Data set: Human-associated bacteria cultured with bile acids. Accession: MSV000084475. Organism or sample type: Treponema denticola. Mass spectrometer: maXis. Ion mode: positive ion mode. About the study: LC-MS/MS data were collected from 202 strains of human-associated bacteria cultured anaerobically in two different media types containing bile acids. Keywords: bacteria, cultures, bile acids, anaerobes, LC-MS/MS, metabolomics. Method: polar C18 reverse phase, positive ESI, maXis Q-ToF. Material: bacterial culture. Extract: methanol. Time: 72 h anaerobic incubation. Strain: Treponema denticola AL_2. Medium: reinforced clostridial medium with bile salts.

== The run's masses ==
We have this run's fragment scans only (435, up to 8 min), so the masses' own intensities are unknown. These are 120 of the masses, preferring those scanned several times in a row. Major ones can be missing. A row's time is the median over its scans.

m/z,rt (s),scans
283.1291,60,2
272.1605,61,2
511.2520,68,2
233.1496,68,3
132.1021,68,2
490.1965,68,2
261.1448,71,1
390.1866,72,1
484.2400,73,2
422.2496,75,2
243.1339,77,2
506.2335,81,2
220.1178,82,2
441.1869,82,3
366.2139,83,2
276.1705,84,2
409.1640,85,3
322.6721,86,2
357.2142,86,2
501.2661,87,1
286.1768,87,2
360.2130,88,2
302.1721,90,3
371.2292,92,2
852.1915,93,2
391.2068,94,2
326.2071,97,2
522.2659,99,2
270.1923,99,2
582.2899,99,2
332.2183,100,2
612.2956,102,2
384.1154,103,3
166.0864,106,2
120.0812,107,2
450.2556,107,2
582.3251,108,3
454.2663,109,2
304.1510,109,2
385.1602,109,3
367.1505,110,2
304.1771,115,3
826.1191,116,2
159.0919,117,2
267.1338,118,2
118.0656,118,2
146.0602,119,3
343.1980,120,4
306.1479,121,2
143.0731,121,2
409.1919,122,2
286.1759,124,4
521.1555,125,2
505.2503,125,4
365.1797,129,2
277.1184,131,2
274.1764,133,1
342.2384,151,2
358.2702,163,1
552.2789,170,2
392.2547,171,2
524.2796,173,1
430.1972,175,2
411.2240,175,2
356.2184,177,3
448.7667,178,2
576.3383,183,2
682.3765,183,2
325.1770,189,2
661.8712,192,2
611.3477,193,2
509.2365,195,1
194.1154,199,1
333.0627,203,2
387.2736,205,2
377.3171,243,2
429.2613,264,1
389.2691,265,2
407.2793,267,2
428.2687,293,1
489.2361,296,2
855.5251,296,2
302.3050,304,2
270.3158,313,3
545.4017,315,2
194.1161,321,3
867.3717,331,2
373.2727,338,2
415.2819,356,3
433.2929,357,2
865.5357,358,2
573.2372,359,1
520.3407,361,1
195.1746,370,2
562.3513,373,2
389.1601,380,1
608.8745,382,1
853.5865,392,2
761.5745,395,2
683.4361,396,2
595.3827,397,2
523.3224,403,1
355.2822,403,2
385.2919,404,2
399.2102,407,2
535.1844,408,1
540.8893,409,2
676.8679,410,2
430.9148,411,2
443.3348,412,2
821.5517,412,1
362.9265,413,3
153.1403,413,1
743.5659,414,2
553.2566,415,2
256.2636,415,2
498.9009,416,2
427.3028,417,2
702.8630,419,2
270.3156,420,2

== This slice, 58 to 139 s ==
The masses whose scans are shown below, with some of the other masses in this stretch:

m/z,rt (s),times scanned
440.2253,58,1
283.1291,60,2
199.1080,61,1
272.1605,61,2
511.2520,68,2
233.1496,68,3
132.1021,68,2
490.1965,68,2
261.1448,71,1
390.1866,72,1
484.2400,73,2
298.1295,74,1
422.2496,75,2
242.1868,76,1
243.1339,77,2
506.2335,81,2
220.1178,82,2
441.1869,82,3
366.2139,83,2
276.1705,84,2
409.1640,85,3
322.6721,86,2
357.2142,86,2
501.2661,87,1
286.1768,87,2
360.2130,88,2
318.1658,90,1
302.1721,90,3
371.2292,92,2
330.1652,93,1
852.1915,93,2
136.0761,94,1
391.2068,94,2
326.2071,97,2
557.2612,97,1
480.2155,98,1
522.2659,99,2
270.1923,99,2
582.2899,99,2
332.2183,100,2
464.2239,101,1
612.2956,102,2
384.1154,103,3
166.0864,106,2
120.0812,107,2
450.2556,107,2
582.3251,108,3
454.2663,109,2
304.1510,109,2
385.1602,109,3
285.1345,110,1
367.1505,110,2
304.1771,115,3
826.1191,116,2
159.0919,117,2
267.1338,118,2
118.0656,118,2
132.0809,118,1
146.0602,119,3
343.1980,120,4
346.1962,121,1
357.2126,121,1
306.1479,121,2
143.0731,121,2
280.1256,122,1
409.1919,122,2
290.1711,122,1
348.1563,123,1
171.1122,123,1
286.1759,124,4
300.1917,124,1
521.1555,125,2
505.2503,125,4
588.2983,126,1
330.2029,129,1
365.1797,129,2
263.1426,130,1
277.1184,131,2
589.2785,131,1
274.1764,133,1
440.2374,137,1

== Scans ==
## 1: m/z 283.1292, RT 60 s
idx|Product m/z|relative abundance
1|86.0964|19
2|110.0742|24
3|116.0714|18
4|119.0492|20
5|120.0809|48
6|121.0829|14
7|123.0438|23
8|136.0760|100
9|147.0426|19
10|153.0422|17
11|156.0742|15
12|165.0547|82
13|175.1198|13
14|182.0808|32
Likely formula C13H18N2O5 ([M+H]+, ion C13H19N2O5+).
Candidates for C13H18N2O5 [M+H]+, with the chance of each: Thr-Tyr, CC(O)C(N)C(=O)NC(Cc1ccc(O)cc1)C(=O)O, p=0.47; CC(OC(=O)C(N)Cc1ccc(O)cc1)C(N)C(=O)O, p=0.03; not listed, p=0.50
Fragment ions: 182.0808 C9H12NO3+; 165.0547 C9H9O3+; 153.0422 C7H7NO3+•; 136.0760 C8H10NO+; 123.0438 C7H7O2+; 120.0809 C8H10N+; 119.0492 C8H7O+; 116.0714 C5H10NO2+; 86.0964 C5H12N+

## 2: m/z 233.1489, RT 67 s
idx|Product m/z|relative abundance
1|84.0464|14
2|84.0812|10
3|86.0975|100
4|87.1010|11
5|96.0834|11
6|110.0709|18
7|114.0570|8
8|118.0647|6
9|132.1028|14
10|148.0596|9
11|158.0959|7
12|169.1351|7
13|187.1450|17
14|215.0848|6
Likely formula C10H20N2O4 ([M+H]+, ion C10H21N2O4+). Class: Carboxylic acids and derivatives.
Fragment ions: 187.1450 C9H19N2O2+; 132.1028 C6H14NO2+; 118.0647 C8H8N+; 86.0975 C5H12N+; 84.0812 C5H10N+

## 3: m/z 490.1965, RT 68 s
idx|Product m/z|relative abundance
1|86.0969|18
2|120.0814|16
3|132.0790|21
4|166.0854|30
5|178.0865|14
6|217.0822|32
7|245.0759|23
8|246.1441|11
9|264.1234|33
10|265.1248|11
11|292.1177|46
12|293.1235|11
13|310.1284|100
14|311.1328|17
By mass alone: 120.0814 C8H10N+, 86.0969 C5H12N+. Commonly read as 120.0814 (phenylalanine immonium), 86.0969 (leucine or isoleucine immonium), though other structures fit.

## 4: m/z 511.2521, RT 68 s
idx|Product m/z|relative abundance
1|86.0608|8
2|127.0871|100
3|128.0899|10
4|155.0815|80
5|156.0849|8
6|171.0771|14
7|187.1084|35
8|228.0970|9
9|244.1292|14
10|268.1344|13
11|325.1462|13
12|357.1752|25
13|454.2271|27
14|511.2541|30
[M+H]+ of C22H34N6O8; a weak lead is CC(NC(=O)C1CCCN1C(=O)CNC(=O)C1CC(O)CN1C(=O)C1CCCN1C(=O)CN)C(=O)O or something close to it.
Fragment ions: 511.2541 C22H35N6O8+ precursor; 357.1752 C10H25N6O8+; 268.1344 C17H18NO2+; 244.1292 C10H18N3O4+; 187.1084 C8H15N2O3+; 171.0771 C7H11N2O3+; 155.0815 C7H11N2O2+; 127.0871 C6H11N2O+; 86.0608 C4H8NO+

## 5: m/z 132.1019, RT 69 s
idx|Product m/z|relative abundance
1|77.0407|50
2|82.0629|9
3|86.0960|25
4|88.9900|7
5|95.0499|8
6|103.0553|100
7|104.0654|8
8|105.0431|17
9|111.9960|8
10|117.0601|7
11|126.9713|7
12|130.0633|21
Ion formula probably C6H14NO2+. Some main peaks are unassigned, so the spectrum may be mixed.

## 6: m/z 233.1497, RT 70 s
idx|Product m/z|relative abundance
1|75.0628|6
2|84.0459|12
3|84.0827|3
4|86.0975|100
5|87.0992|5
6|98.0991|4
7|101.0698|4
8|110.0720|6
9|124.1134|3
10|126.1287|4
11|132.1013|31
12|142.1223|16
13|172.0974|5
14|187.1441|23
Likely formula C10H20N2O4 ([M+H]+, ion C10H21N2O4+). Class: Carboxylic acids and derivatives.
Fragment ions: 187.1441 C9H19N2O2+; 172.0974 C8H14NO3+; 142.1223 C8H16NO+; 132.1013 C6H14NO2+; 86.0975 C5H12N+

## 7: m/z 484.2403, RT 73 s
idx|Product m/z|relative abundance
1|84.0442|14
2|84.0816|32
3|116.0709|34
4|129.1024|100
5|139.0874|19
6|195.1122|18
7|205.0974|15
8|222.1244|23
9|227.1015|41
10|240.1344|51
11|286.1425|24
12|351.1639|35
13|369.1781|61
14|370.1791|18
Likely formula C21H33N5O8 ([M+H]+, ion C21H34N5O8+).
Candidates, with the chance of each: NCCCCC(NC(=O)C1CCC(=O)N1)C(=O)NC(CCC(=O)O)C(=O)N1CCCC1C(=O)O as [M+H]+ (in silico), p=0.07; NCCCCC(NC(=O)C(N)CCC(=O)O)C(=O)NC(CCC(=O)O)C(=O)N1CCCC1C(=O)O as [M+H-H2O]+ (in silico), p=0.05; not listed, p=0.88
Fragment ions: 369.1781 C16H25N4O6+; 240.1344 C11H18N3O3+; 222.1244 C11H16N3O2+; 205.0974 C11H13N2O2+; 139.0874 C7H11N2O+; 129.1024 C6H13N2O+; 116.0709 C5H10NO2+; 84.0816 C5H10N+; 84.0442 C4H6NO+

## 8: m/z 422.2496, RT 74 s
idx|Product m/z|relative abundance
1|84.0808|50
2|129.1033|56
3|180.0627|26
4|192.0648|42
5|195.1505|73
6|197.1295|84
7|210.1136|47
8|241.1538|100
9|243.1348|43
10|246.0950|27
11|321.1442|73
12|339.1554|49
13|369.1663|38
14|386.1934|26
Likely formula C18H35N3O8 ([M+H]+, ion C18H36N3O8+). This scan alone may not settle the call.
Fragment ions: 246.0950 C5H16N3O8+; 243.1348 C11H19N2O4+; 210.1136 C11H16NO3+; 197.1295 C10H17N2O2+; 195.1505 C11H19N2O+; 180.0627 C4H10N3O5+; 129.1033 C6H13N2O+; 84.0808 C5H10N+

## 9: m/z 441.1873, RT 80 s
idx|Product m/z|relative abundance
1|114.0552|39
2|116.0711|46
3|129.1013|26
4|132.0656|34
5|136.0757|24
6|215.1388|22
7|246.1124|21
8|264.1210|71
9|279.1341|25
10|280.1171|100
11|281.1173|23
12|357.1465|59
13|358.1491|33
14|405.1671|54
Likely formula C20H28N2O9 ([M+H]+, ion C20H29N2O9+). Class: Carboxylic acids and derivatives. This scan alone may not settle the call.
Candidates for C20H28N2O9 [M+H]+, with the chance of each: O=C(CNC(Cc1ccc(O)cc1)C(=O)N1CCCC1C(=O)O)C(O)C(O)C(O)CO (in silico), p=0.06; O=C(O)C1CCCN1C(=O)C(Cc1ccc(O)cc1)NCC1(O)OC(CO)C(O)C1O (in silico), p=0.05; not listed, p=0.89
Fragment ions: 405.1671 C20H25N2O7+; 358.1491 C16H24NO8+; 357.1465 C19H21N2O5+; 281.1173 C18H17O3+; 280.1171 C14H18NO5+; 279.1341 C14H19N2O4+; 246.1124 C14H16NO3+; 215.1388 C10H19N2O3+; 136.0757 C8H10NO+; 132.0656 C5H10NO3+; 116.0711 C5H10NO2+; 114.0552 C5H8NO2+

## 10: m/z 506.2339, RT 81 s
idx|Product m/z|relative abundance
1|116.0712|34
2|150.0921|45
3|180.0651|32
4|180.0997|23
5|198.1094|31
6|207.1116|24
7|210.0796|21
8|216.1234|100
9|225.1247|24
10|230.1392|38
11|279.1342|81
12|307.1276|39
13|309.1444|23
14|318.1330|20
Likely formula C21H35N3O11 ([M+H]+, ion C21H36N3O11+).
Candidates for C21H35N3O11 [M+H]+, with the chance of each: CC(C)C(NCC(=O)C(O)C(O)C(O)CO)C(=O)NC(CCC(=O)O)C(=O)N1CCCC1C(=O)O (in silico), p=0.13; not listed, p=0.87
Fragment ions: 318.1330 C14H22O8+•; 309.1444 C15H21N2O5+; 279.1342 C14H19N2O4+; 230.1392 C11H20NO4+; 225.1247 C11H17N2O3+; 216.1234 C10H18NO4+; 210.0796 C13H10N2O+•; 198.1094 C5H16N3O5+; 180.0651 C9H10NO3+; 150.0921 C9H12NO+; 116.0712 C5H10NO2+

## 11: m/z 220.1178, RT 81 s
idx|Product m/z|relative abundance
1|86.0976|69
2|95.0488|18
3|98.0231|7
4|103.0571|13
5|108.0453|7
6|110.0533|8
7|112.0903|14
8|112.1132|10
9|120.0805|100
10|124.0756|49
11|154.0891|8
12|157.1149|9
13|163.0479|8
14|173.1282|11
Ion formula probably C9H18NO5+.
Candidates for C9H17NO5 [M+H]+, with the chance of each: pantothenic acid, CC(C)(CO)C(O)C(=O)NCCC(=O)O, p=0.10; not listed, p=0.90
Fragment ions: 124.0756 C7H10NO+; 120.0805 C8H10N+; 112.1132 C7H14N+; 108.0453 C6H6NO+; 98.0231 C4H4NO2+; 95.0488 C6H7O+; 86.0976 C5H12N+

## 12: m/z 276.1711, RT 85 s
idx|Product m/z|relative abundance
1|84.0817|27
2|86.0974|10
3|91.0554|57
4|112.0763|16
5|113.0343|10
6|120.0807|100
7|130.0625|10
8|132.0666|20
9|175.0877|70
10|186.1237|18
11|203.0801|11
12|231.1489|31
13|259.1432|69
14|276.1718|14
Likely formula C15H21N3O2 ([M+H]+, ion C15H22N3O2+). This scan alone may not settle the call.
Candidates, with the chance of each: 3-(4-aminobutyl)-6-benzylpiperazine-2,5-dione, NCCCCC1NC(=O)C(Cc2ccccc2)NC1=O as [M+H]+, p=0.18; Lysylphenylalanine, NCCCCC(N)C(=O)NC(Cc1ccccc1)C(=O)O as [M+H-H2O]+, p=0.04; not listed, p=0.78
Fragment ions: 276.1718 C15H22N3O2+ precursor; 259.1432 C15H19N2O2+; 231.1489 C14H19N2O+; 186.1237 C8H16N3O2+; 175.0877 C10H11N2O+; 130.0625 C4H8N3O2+; 120.0807 C8H10N+; 113.0343 C4H5N2O2+; 112.0763 C6H10NO+; 91.0554 C7H7+; 86.0974 C5H12N+; 84.0817 C5H10N+

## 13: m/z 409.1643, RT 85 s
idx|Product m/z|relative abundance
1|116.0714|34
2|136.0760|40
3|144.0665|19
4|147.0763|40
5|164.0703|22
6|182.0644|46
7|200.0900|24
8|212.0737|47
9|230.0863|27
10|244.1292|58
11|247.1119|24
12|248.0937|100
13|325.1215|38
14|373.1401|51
Losses from the precursor: C6H10O5 to 247.1119. By mass alone: 147.0763 C5H11N2O3+, 144.0665 C6H10NO3+, 116.0714 C5H10NO2+.

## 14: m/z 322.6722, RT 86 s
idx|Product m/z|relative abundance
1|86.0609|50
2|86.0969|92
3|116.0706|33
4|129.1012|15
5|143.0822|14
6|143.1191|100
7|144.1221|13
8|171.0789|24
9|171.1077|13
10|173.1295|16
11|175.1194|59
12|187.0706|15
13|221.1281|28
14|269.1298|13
By mass alone: 116.0706 C5H10NO2+, 86.0969 C5H12N+, 86.0609 C4H8NO+. Commonly read as 86.0969 (leucine or isoleucine immonium), though other structures fit.

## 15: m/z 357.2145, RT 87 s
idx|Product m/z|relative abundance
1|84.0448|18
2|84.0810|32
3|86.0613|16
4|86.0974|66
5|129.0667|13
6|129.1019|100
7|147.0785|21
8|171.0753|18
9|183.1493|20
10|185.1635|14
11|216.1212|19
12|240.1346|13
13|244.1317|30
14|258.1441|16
[M+H]+ of C16H28N4O5; a weak lead is Ile-Pro-Gln, CCC(C)C(N)C(=O)N1CCCC1C(=O)NC(CCC(N)=O)C(=O)O or something close to it. This scan alone may not settle the call.
Candidates for C16H28N4O5 [M+H]+, with the chance of each: Ile-Pro-Gln, CCC(C)C(N)C(=O)N1CCCC1C(=O)NC(CCC(N)=O)C(=O)O, p=0.31; Leu-Pro-Gln, CC(C)CC(N)C(=O)N1CCCC1C(=O)NC(CCC(N)=O)C(=O)O, p=0.16; not listed, p=0.53
Fragment ions: 258.1441 C11H20N3O4+; 240.1346 C11H18N3O3+; 183.1493 C10H19N2O+; 129.1019 C6H13N2O+; 129.0667 C5H9N2O2+; 86.0974 C5H12N+; 86.0613 C4H8NO+; 84.0810 C5H10N+; 84.0448 C4H6NO+

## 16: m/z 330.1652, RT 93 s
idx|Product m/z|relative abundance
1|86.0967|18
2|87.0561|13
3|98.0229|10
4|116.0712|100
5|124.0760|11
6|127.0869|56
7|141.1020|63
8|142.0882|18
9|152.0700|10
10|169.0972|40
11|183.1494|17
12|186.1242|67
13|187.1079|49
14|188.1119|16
Ion formula probably C14H24N3O6+.
Candidates for C14H23N3O6 [M+H]+, with the chance of each: Asp-Val-Pro, CC(C)C(NC(=O)C(N)CC(=O)O)C(=O)N1CCCC1C(=O)O, p=0.22; Val-Asp-Pro, CC(C)C(N)C(=O)NC(CC(=O)O)C(=O)N1CCCC1C(=O)O, p=0.04; not listed, p=0.74
Fragment ions: 187.1079 C8H15N2O3+; 186.1242 C8H16N3O2+; 183.1494 C10H19N2O+; 169.0972 C8H13N2O2+; 141.1020 C7H13N2O+; 127.0869 C6H11N2O+; 124.0760 C7H10NO+; 116.0712 C5H10NO2+; 87.0561 C3H7N2O+; 86.0967 C5H12N+

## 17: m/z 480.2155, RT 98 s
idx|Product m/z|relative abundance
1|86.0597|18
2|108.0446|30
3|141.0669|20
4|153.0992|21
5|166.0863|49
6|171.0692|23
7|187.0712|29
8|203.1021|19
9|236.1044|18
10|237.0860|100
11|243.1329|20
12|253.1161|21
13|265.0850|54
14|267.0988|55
By mass alone: 86.0597 C4H8NO+.

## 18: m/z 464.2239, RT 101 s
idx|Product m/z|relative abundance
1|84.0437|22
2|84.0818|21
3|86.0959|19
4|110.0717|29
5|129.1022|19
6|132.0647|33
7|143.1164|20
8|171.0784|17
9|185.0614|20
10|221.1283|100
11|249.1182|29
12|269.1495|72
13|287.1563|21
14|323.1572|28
By mass alone: 86.0959 C5H12N+, 84.0818 C5H10N+, 84.0437 C4H6NO+. Commonly read as 86.0959 (leucine or isoleucine immonium), 84.0818 (lysine or pipecolate immonium), 84.0437 (glutamate or glutamine fragment), though other structures fit.

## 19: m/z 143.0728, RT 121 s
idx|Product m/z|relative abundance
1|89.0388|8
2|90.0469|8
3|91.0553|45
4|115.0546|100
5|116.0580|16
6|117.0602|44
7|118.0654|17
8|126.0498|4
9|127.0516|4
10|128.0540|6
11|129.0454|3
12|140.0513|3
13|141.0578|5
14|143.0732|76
By mass alone: 115.0546 C9H7+, 91.0553 C7H7+, 89.0388 C7H5+. Commonly read as 91.0553 (benzyl or tropylium), though other structures fit.

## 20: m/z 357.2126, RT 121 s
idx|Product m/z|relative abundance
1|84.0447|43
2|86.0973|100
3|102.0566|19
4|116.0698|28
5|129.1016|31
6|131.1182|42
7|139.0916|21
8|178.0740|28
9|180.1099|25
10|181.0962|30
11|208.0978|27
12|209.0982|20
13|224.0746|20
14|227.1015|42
Likely formula C16H28N4O5 ([M+H]+, ion C16H29N4O5+). This scan alone may not settle the call.
Fragment ions: 208.0978 C11H14NO3+; 178.0740 C9H10N2O2+•; 131.1182 C6H15N2O+; 86.0973 C5H12N+; 84.0447 C4H6NO+

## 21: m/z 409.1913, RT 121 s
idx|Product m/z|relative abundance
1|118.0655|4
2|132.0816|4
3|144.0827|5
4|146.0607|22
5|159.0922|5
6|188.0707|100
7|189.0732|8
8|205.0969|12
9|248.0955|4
Ion formula probably C22H30KN2O3+. This scan alone may not settle the call.
Fragment ions: 205.0969 C11H13N2O2+; 188.0707 C11H10NO2+; 159.0922 C10H11N2+; 146.0607 C9H8NO+; 132.0816 C9H10N+

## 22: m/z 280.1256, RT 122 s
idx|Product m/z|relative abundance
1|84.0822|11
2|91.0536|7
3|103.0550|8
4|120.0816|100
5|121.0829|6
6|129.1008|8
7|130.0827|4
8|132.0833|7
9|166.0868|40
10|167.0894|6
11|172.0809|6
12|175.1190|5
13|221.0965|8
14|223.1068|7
By mass alone: 120.0816 C8H10N+, 91.0536 C7H7+. Commonly read as 120.0816 (phenylalanine immonium), though other structures fit.

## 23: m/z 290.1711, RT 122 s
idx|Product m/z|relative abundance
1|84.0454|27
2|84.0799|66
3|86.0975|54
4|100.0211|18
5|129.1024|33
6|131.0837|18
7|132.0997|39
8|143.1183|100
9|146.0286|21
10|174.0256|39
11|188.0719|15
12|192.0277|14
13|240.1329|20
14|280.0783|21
Likely formula C12H23N3O5 ([M+H]+, ion C12H24N3O5+).

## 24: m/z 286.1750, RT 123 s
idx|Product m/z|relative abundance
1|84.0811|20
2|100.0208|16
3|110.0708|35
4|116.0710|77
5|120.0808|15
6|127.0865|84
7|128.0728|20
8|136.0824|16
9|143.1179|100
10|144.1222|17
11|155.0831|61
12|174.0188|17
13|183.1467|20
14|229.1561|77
Likely formula C13H23N3O4 ([M+H]+, ion C13H24N3O4+). This scan alone may not settle the call.
Candidates for C13H23N3O4 [M+H]+, with the chance of each: Gly-Pro-Ile, CCC(C)C(NC(=O)C1CCCN1C(=O)CN)C(=O)O, p=0.12; Gly-Pro-Leu, CC(C)CC(NC(=O)C1CCCN1C(=O)CN)C(=O)O, p=0.08; not listed, p=0.80
Fragment ions: 229.1561 C11H21N2O3+; 143.1179 C7H15N2O+; 127.0865 C6H11N2O+; 120.0808 C8H10N+; 116.0710 C5H10NO2+; 110.0708 C5H8N3+; 84.0811 C5H10N+

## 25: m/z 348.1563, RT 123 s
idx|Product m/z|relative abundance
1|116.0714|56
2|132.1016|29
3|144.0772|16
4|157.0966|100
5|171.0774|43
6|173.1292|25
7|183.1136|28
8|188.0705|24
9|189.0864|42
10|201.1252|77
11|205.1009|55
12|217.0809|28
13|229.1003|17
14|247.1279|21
Likely formula C17H21N3O5 ([M+H]+, ion C17H22N3O5+). This scan alone may not settle the call.
Fragment ions: 205.1009 C16H13+; 189.0864 C7H13N2O4+; 188.0705 C11H10NO2+; 183.1136 C9H15N2O2+; 173.1292 C8H17N2O2+; 171.0774 C7H11N2O3+; 157.0966 C7H13N2O2+; 144.0772 C5H10N3O2+; 132.1016 C6H14NO2+; 116.0714 C5H10NO2+

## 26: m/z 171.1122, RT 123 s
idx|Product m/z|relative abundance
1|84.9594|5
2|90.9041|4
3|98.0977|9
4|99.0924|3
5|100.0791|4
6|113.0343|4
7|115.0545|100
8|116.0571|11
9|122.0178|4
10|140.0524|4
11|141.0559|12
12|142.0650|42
Ion formula probably C8H15N2O2+. Some main peaks are unassigned, so the spectrum may be mixed.

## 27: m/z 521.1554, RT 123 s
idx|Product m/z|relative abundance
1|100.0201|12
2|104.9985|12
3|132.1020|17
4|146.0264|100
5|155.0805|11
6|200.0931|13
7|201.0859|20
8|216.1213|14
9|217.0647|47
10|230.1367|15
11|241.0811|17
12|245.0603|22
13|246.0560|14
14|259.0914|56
Not annotated.

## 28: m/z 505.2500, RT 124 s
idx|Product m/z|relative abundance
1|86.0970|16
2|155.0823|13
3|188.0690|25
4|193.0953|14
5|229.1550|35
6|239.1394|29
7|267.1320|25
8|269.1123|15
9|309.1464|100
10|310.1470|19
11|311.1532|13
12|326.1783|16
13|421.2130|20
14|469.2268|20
Ion formula probably C21H37N4O10+. This scan alone may not settle the call.
Fragment ions: 309.1464 C15H21N2O5+; 239.1394 C12H19N2O3+; 229.1550 C11H21N2O3+; 155.0823 C7H11N2O2+; 86.0970 C5H12N+

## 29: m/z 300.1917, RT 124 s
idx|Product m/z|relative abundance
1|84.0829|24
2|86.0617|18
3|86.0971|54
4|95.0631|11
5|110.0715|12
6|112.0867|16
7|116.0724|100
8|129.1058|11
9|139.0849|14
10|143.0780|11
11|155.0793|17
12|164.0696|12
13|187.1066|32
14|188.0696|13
Likely formula C14H25N3O4 ([M+H]+, ion C14H26N3O4+). Some main peaks are unassigned, so the spectrum may be mixed.

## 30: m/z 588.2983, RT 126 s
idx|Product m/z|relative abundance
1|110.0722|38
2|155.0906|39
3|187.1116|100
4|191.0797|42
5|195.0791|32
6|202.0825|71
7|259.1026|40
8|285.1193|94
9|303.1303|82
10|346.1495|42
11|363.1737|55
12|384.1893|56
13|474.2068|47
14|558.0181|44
Likely formula C24H41N7O10 ([M+H]+, ion C24H42N7O10+). This scan alone may not settle the call.
Fragment ions: 474.2068 C20H32N3O10+; 363.1737 C10H27N4O10+; 259.1026 C8H19O9+; 202.0825 C7H12N3O4+; 195.0791 C12H9N3+•; 187.1116 C13H15O+; 110.0722 C5H8N3+

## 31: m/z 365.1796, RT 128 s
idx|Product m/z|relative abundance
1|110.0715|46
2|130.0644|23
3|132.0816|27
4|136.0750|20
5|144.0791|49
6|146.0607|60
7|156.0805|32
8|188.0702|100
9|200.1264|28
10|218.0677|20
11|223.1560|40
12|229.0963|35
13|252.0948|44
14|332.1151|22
By mass alone: 156.0805 C11H10N+, 132.0816 C9H10N+.

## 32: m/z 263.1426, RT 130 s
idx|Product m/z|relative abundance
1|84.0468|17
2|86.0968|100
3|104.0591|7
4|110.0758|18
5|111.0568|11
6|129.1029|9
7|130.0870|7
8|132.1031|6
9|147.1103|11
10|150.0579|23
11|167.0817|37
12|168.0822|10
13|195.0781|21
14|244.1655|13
[M+H]+ of C11H22N2O3S; a weak lead is H-Ile-Met-OH, CCC(C)C(N)C(=O)NC(CCSC)C(=O)O or something close to it. Class: Carboxylic acids and derivatives.
Candidates for C11H22N2O3S [M+H]+, with the chance of each: H-Ile-Met-OH, CCC(C)C(N)C(=O)NC(CCSC)C(=O)O, p=0.34; Leu-met, CSCCC(NC(=O)C(N)CC(C)C)C(=O)O, p=0.04; not listed, p=0.62
Fragment ions: 167.0817 C8H11N2O2+; 150.0579 C5H12NO2S+; 132.1031 C6H14NO2+; 130.0870 C6H12NO2+; 129.1029 C6H13N2O+; 86.0968 C5H12N+

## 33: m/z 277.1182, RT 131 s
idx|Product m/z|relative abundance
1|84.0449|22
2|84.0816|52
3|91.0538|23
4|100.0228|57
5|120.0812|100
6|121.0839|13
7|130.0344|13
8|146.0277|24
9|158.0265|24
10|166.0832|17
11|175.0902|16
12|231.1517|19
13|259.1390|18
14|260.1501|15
Likely formula C14H16N2O4 ([M+H]+, ion C14H17N2O4+).

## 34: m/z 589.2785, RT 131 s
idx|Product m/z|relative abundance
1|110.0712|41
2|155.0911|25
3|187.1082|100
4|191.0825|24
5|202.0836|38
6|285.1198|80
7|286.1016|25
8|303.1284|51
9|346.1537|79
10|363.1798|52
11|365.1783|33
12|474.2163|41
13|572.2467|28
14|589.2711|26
By mass alone: 110.0712 C5H8N3+. Commonly read as 110.0712 (histidine immonium), though other structures fit.

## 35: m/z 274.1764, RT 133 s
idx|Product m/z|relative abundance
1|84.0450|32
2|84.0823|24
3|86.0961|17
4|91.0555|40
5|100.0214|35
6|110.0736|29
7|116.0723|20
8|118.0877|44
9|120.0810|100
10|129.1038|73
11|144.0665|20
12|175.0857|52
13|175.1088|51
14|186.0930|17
By mass alone: 144.0665 C6H10NO3+, 120.0810 C8H10N+, 86.0961 C5H12N+, 84.0450 C4H6NO+. Commonly read as 120.0810 (phenylalanine immonium), 86.0961 (leucine or isoleucine immonium), 84.0450 (glutamate or glutamine fragment), though other structures fit.

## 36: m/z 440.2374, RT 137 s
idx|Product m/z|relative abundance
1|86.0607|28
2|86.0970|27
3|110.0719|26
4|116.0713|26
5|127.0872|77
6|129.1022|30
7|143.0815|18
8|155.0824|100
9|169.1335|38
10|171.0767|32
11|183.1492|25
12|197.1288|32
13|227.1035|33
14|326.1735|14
By mass alone: 171.0767 C7H11N2O3+, 143.0815 C6H11N2O2+, 127.0872 C6H11N2O+, 116.0713 C5H10NO2+, 86.0970 C5H12N+, 86.0607 C4H8NO+. Commonly read as 86.0970 (leucine or isoleucine immonium), though other structures fit.

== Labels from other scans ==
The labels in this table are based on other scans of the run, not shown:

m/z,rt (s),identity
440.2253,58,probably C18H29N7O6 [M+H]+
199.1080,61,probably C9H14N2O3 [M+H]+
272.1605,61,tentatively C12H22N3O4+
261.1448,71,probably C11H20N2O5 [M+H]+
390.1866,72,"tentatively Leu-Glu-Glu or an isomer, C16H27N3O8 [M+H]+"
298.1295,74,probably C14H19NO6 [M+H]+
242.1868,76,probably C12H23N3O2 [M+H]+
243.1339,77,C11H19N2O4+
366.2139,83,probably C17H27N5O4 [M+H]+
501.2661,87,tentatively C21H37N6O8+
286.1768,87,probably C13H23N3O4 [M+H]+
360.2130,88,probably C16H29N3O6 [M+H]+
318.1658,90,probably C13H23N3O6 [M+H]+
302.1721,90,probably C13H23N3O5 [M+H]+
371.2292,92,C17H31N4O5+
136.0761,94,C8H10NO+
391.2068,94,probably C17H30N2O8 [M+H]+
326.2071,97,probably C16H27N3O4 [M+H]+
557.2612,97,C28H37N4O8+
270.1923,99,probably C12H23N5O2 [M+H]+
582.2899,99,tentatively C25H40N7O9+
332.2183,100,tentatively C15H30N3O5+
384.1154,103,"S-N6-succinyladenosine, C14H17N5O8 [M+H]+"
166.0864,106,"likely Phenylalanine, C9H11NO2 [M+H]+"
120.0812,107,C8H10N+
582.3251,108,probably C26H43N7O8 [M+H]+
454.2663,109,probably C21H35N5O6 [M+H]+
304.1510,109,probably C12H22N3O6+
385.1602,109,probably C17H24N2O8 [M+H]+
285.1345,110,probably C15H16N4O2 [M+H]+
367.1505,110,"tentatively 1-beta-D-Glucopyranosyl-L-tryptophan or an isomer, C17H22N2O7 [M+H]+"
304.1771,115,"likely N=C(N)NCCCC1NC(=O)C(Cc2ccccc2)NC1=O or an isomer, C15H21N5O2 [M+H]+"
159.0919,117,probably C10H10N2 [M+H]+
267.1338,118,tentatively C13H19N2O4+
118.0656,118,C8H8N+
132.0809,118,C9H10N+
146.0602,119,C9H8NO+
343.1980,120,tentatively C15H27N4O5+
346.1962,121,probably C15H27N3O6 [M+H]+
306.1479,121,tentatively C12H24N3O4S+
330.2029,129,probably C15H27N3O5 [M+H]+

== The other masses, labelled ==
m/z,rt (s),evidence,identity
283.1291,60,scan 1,probably C13H18N2O5 [M+H]+
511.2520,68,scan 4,"tentatively CC(NC(=O)C1CCCN1C(=O)CNC(=O)C1CC(O)CN1C(=O)C1CCCN1C(=O)CN)C(=O)O or an isomer, C22H34N6O8 [M+H]+"
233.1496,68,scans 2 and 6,probably C10H20N2O4 [M+H]+
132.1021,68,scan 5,tentatively C6H14NO2+ (the spectrum may be mixed)
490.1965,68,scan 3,unknown
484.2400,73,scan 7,probably C21H33N5O8 [M+H]+
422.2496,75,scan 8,probably C18H35N3O8 [M+H]+
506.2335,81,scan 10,probably C21H35N3O11 [M+H]+
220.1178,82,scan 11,tentatively C9H18NO5+
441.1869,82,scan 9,probably C20H28N2O9 [M+H]+
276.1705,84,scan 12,probably C15H21N3O2 [M+H]+
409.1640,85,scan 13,unknown
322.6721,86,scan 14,unknown
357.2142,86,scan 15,"tentatively Ile-Pro-Gln or an isomer, C16H28N4O5 [M+H]+"
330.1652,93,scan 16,tentatively C14H24N3O6+
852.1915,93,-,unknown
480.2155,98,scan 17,unknown
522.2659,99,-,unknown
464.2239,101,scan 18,unknown
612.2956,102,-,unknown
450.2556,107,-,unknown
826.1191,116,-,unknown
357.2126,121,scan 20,probably C16H28N4O5 [M+H]+
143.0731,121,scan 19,unknown
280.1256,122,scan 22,unknown
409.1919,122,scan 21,tentatively C22H30KN2O3+
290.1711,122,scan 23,probably C12H23N3O5 [M+H]+
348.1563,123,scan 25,probably C17H21N3O5 [M+H]+
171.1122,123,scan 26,tentatively C8H15N2O2+ (the spectrum may be mixed)
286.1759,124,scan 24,probably C13H23N3O4 [M+H]+
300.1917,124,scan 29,probably C14H25N3O4 [M+H]+ (the spectrum may be mixed)
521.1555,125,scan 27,unknown
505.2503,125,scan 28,tentatively C21H37N4O10+
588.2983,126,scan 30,probably C24H41N7O10 [M+H]+
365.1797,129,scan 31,unknown
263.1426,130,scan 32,"tentatively H-Ile-Met-OH or an isomer, C11H22N2O3S [M+H]+"
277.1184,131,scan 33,probably C14H16N2O4 [M+H]+
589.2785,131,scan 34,unknown
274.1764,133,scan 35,unknown
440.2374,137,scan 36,unknown